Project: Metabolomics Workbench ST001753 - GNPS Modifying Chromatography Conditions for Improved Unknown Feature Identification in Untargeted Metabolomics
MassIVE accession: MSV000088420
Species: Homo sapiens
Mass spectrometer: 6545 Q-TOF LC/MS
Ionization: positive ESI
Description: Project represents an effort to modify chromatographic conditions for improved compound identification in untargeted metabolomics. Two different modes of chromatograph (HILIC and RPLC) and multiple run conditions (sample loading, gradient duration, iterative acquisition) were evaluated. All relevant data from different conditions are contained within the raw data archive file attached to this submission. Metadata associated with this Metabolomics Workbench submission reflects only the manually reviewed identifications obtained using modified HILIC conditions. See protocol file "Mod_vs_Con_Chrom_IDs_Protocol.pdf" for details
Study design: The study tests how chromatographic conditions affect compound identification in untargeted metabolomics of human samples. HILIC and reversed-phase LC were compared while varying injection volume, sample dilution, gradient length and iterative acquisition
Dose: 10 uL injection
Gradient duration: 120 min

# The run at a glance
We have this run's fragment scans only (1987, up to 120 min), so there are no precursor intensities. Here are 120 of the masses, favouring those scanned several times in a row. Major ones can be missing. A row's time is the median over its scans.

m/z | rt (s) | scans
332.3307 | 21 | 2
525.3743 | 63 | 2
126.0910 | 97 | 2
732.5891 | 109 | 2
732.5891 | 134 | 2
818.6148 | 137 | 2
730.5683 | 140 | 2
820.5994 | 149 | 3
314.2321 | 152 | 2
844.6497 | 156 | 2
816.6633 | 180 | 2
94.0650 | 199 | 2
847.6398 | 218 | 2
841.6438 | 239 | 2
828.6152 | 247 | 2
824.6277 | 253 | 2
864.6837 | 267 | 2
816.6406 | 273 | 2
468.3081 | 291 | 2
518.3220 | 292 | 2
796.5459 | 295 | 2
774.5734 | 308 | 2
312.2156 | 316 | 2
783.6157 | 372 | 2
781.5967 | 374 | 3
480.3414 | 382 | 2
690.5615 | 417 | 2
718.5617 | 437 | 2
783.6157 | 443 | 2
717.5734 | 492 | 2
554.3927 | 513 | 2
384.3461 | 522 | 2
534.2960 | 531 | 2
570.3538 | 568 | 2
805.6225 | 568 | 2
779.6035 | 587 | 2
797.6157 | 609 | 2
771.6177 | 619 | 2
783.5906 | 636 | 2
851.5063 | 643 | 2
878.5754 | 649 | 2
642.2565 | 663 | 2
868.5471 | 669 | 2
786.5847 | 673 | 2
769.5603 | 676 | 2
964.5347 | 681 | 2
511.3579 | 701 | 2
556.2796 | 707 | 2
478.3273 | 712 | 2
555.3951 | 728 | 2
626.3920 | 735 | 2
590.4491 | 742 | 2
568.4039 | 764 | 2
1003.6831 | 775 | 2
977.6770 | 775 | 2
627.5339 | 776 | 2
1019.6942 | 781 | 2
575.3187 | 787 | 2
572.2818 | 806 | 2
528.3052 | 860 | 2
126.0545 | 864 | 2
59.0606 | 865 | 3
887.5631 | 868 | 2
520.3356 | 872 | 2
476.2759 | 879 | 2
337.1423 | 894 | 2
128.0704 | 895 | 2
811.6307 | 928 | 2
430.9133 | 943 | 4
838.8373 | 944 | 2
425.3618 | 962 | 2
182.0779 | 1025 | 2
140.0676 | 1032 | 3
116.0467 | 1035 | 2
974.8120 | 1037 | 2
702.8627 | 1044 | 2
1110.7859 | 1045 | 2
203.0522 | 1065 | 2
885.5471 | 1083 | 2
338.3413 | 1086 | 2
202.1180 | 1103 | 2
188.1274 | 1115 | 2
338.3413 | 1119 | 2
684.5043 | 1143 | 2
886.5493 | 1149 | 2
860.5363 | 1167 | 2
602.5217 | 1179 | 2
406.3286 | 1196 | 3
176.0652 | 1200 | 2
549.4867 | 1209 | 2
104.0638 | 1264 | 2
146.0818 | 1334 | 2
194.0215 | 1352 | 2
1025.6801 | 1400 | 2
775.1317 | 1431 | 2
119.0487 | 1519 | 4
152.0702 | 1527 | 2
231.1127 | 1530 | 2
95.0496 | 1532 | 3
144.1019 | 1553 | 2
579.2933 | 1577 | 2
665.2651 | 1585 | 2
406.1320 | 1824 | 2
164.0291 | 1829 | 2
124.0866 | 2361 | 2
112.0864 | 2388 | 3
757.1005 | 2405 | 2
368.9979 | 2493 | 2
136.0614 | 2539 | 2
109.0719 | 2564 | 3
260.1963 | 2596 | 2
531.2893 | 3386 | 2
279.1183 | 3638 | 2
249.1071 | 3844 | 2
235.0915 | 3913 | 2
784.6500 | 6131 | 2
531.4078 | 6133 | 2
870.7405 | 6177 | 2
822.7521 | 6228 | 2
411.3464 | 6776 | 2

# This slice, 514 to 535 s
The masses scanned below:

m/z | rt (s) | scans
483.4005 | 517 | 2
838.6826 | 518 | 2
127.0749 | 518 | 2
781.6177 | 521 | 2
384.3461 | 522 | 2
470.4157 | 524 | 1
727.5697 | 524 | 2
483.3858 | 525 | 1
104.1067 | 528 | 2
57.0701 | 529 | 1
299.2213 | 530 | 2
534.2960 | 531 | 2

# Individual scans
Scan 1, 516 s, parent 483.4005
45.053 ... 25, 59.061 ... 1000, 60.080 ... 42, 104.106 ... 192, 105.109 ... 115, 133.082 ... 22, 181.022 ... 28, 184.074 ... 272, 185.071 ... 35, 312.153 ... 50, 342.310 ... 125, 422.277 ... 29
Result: Fragments with one fitting formula: 104.106 C5H14NO+, 59.061 C2H7N2+. Formula: undetermined. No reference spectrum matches.

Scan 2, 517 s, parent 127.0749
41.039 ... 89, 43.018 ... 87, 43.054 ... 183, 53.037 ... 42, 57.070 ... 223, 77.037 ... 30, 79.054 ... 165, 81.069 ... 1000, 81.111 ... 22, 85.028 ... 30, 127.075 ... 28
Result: C7H11O2+; most likely C7H10O2 as [M+H]+. No structure assigned.

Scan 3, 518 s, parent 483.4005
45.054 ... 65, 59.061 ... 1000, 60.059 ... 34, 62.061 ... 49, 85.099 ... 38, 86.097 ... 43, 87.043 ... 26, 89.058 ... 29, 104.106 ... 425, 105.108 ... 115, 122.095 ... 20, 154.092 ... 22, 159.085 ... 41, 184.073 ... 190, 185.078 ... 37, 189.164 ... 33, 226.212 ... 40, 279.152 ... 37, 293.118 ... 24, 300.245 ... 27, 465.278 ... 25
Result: Fragments with one fitting formula: 104.106 C5H14NO+, 59.061 C2H7N2+. Formula: undetermined. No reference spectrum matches.

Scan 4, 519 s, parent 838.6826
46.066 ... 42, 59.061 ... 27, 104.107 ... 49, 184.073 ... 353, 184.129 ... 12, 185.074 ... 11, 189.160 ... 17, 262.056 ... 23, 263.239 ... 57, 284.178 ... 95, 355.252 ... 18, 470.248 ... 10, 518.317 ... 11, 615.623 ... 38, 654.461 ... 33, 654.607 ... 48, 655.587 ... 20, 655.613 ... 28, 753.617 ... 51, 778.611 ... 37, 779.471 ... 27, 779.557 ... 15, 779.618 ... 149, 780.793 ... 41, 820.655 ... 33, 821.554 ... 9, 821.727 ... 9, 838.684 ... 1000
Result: Fragments with one fitting formula: 104.107 C5H14NO+, 59.061 C2H7N2+, 46.066 C2H8N+. Formula: undetermined. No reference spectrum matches.

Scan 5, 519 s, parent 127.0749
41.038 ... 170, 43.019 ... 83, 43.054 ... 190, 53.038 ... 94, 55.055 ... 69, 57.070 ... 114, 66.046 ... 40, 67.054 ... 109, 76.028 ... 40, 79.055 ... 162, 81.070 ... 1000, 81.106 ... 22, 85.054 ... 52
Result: C7H11O2+; most likely C7H10O2 as [M+H]+. No structure assigned.

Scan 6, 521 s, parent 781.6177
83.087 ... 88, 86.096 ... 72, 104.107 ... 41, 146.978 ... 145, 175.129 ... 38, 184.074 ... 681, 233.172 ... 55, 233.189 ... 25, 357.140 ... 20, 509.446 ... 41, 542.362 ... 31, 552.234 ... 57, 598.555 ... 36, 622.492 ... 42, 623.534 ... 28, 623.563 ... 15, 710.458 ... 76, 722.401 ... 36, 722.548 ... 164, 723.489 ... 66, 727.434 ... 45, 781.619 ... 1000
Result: Losses from the precursor: C3H9N to 722.548. Likely the lipid SM 40:4;O2 (C45H85N2O6P, [M+H]+).

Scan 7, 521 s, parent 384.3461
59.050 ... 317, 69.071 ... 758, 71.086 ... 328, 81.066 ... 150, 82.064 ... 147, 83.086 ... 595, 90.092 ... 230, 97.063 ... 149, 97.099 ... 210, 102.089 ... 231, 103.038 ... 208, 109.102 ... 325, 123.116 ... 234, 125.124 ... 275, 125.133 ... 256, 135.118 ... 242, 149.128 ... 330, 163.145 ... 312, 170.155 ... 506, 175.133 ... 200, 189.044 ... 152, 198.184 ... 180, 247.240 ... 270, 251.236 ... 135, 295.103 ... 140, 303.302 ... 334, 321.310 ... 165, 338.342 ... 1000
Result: C23H46NO3+; most likely C23H45NO3 as [M+H]+. No structure assigned.

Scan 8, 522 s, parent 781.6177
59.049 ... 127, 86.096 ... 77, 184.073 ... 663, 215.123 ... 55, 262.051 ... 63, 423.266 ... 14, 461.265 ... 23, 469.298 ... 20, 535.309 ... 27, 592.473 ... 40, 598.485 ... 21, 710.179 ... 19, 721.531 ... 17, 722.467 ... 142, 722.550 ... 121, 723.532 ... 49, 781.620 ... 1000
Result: Losses from the precursor: C3H9N to 722.550. C45H86N2O6P+; most likely C45H85N2O6P as [M+H]+. No structure assigned.

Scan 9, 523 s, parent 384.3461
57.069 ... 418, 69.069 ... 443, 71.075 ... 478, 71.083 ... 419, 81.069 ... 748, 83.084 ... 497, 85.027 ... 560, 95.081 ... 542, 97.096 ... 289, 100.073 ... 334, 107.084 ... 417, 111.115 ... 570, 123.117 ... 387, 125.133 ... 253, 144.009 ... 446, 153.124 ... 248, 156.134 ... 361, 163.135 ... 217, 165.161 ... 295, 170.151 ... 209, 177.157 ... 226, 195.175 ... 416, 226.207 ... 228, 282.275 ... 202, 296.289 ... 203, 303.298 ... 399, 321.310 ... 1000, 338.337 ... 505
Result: The ion is C23H46NO3+. Some main peaks are unassigned, so the spectrum may be mixed.

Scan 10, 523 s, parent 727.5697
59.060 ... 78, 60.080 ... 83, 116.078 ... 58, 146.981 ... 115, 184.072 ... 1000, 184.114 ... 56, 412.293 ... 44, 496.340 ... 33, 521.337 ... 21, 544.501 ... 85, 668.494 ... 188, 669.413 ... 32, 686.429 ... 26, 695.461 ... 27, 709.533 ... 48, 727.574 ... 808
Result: Fragments with one fitting formula: 60.080 C3H10N+, 59.060 C2H7N2+. Formula: undetermined. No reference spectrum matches.

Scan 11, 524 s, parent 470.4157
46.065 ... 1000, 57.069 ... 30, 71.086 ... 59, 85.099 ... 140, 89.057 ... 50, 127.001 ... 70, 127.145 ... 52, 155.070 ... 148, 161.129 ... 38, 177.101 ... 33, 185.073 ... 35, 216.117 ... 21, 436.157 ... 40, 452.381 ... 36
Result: Fragments with one fitting formula: 71.086 C5H11+, 46.065 C2H8N+. Formula: undetermined. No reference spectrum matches.

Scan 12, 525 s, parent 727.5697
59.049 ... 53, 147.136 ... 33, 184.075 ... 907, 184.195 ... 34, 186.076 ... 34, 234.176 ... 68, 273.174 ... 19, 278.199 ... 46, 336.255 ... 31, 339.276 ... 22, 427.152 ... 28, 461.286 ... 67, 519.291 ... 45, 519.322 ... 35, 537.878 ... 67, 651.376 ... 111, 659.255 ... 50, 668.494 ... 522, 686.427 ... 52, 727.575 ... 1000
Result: [M+H]+ of SM 36:3;O2, C41H79N2O6P (rule-based lipid annotation).

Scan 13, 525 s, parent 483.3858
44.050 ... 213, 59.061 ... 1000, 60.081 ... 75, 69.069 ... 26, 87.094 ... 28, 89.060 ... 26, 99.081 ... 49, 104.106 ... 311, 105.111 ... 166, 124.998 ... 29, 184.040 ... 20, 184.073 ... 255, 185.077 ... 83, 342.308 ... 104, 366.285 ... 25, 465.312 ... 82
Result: Fragments with one fitting formula: 104.106 C5H14NO+, 60.081 C3H10N+, 59.061 C2H7N2+, 44.050 C2H6N+. Formula: undetermined. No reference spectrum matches.

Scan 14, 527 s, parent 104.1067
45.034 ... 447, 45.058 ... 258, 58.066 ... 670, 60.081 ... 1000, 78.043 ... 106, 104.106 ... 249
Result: Losses from the precursor: C2H6O to 58.066, C3H9N to 45.034. Likely Choline, C[N+](C)(C)CCO or a close isomer (C5H14NO, [M]+).
Candidates for C5H14NO [M]+, with the chance of each: Choline, C[N+](C)(C)CCO (0.47); something else (0.53)

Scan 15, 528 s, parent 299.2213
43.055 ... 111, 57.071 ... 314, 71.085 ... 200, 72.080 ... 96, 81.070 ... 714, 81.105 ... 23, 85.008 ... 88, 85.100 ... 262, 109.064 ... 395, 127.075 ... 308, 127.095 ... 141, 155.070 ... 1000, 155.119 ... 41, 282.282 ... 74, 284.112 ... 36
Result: C17H31O4+; most likely C17H30O4 as [M+H]+. No structure assigned.
Candidates for C17H30O4 [M+H]+, with the chance of each: 2-(7-methyloctoxycarbonyl)cyclohexane-1-carboxylic acid, CC(C)CCCCCCOC(=O)C1CCCCC1C(=O)O (in silico) (0.07); Mono-isononyl-cyclohexane-1,2-dicarboxylate, CCCCC(C)CCCOC(=O)C1CCCCC1C(=O)O (0.05); something else (0.88)

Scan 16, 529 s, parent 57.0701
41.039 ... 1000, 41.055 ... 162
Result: The ion is C4H9+. May be an in-source fragment.

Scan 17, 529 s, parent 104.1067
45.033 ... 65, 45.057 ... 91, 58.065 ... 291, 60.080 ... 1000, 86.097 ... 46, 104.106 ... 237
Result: The ion is C5H14NO+. Class: Organonitrogen compounds. May be an in-source fragment.

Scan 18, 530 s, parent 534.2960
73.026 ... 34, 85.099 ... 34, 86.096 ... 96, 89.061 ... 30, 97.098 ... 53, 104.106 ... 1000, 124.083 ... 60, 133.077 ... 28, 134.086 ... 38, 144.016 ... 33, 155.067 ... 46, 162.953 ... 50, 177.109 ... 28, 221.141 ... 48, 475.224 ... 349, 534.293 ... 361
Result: Losses from the precursor: C3H9N to 475.224. Likely the lipid LPC 16:0 (C24H50NO7P, [M+K]+). This scan alone may not settle the call.

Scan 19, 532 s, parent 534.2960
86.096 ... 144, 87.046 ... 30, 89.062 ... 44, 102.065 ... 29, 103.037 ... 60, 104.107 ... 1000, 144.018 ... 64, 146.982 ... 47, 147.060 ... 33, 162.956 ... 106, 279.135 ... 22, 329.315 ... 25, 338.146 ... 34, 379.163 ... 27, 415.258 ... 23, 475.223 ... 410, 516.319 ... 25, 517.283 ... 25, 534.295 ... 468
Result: Losses from the precursor: C3H9N to 475.223. Likely the lipid LPC 16:0 (C24H50NO7P, [M+K]+).

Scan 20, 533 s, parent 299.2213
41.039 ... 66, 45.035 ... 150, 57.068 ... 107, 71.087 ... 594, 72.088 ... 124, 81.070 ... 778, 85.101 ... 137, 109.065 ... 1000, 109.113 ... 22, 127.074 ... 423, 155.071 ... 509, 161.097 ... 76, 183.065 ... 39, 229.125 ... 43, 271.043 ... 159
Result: C17H31O4+; most likely C17H30O4 as [M+H]+. No structure assigned.
Candidates for C17H30O4 [M+H]+, with the chance of each: 2-(7-methyloctoxycarbonyl)cyclohexane-1-carboxylic acid, CC(C)CCCCCCOC(=O)C1CCCCC1C(=O)O (in silico) (0.07); Mono-isononyl-cyclohexane-1,2-dicarboxylate, CCCCC(C)CCCOC(=O)C1CCCCC1C(=O)O (0.05); something else (0.88)

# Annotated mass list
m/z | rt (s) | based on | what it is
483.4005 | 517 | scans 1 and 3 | unknown
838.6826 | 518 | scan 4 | unknown
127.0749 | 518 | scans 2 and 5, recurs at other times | probably C7H10O2 [M+H]+ (perhaps background, or a peak's tail)
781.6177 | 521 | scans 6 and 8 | likely SM 40:4;O2, C45H85N2O6P [M+H]+
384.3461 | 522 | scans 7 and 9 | probably C23H45NO3 [M+H]+
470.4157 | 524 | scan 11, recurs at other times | unknown (perhaps background, or a peak's tail)
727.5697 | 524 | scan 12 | SM 36:3;O2, C41H79N2O6P [M+H]+
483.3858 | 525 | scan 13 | unknown
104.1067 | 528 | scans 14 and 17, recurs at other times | likely Choline or an isomer, C5H14NO [M]+ (perhaps background, or a peak's tail)
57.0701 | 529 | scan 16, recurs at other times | probably C4H9+ (perhaps background, or a peak's tail)
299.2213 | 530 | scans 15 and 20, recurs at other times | probably C17H30O4 [M+H]+ (perhaps background, or a peak's tail)
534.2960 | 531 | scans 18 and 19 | likely LPC 16:0, C24H50NO7P [M+K]+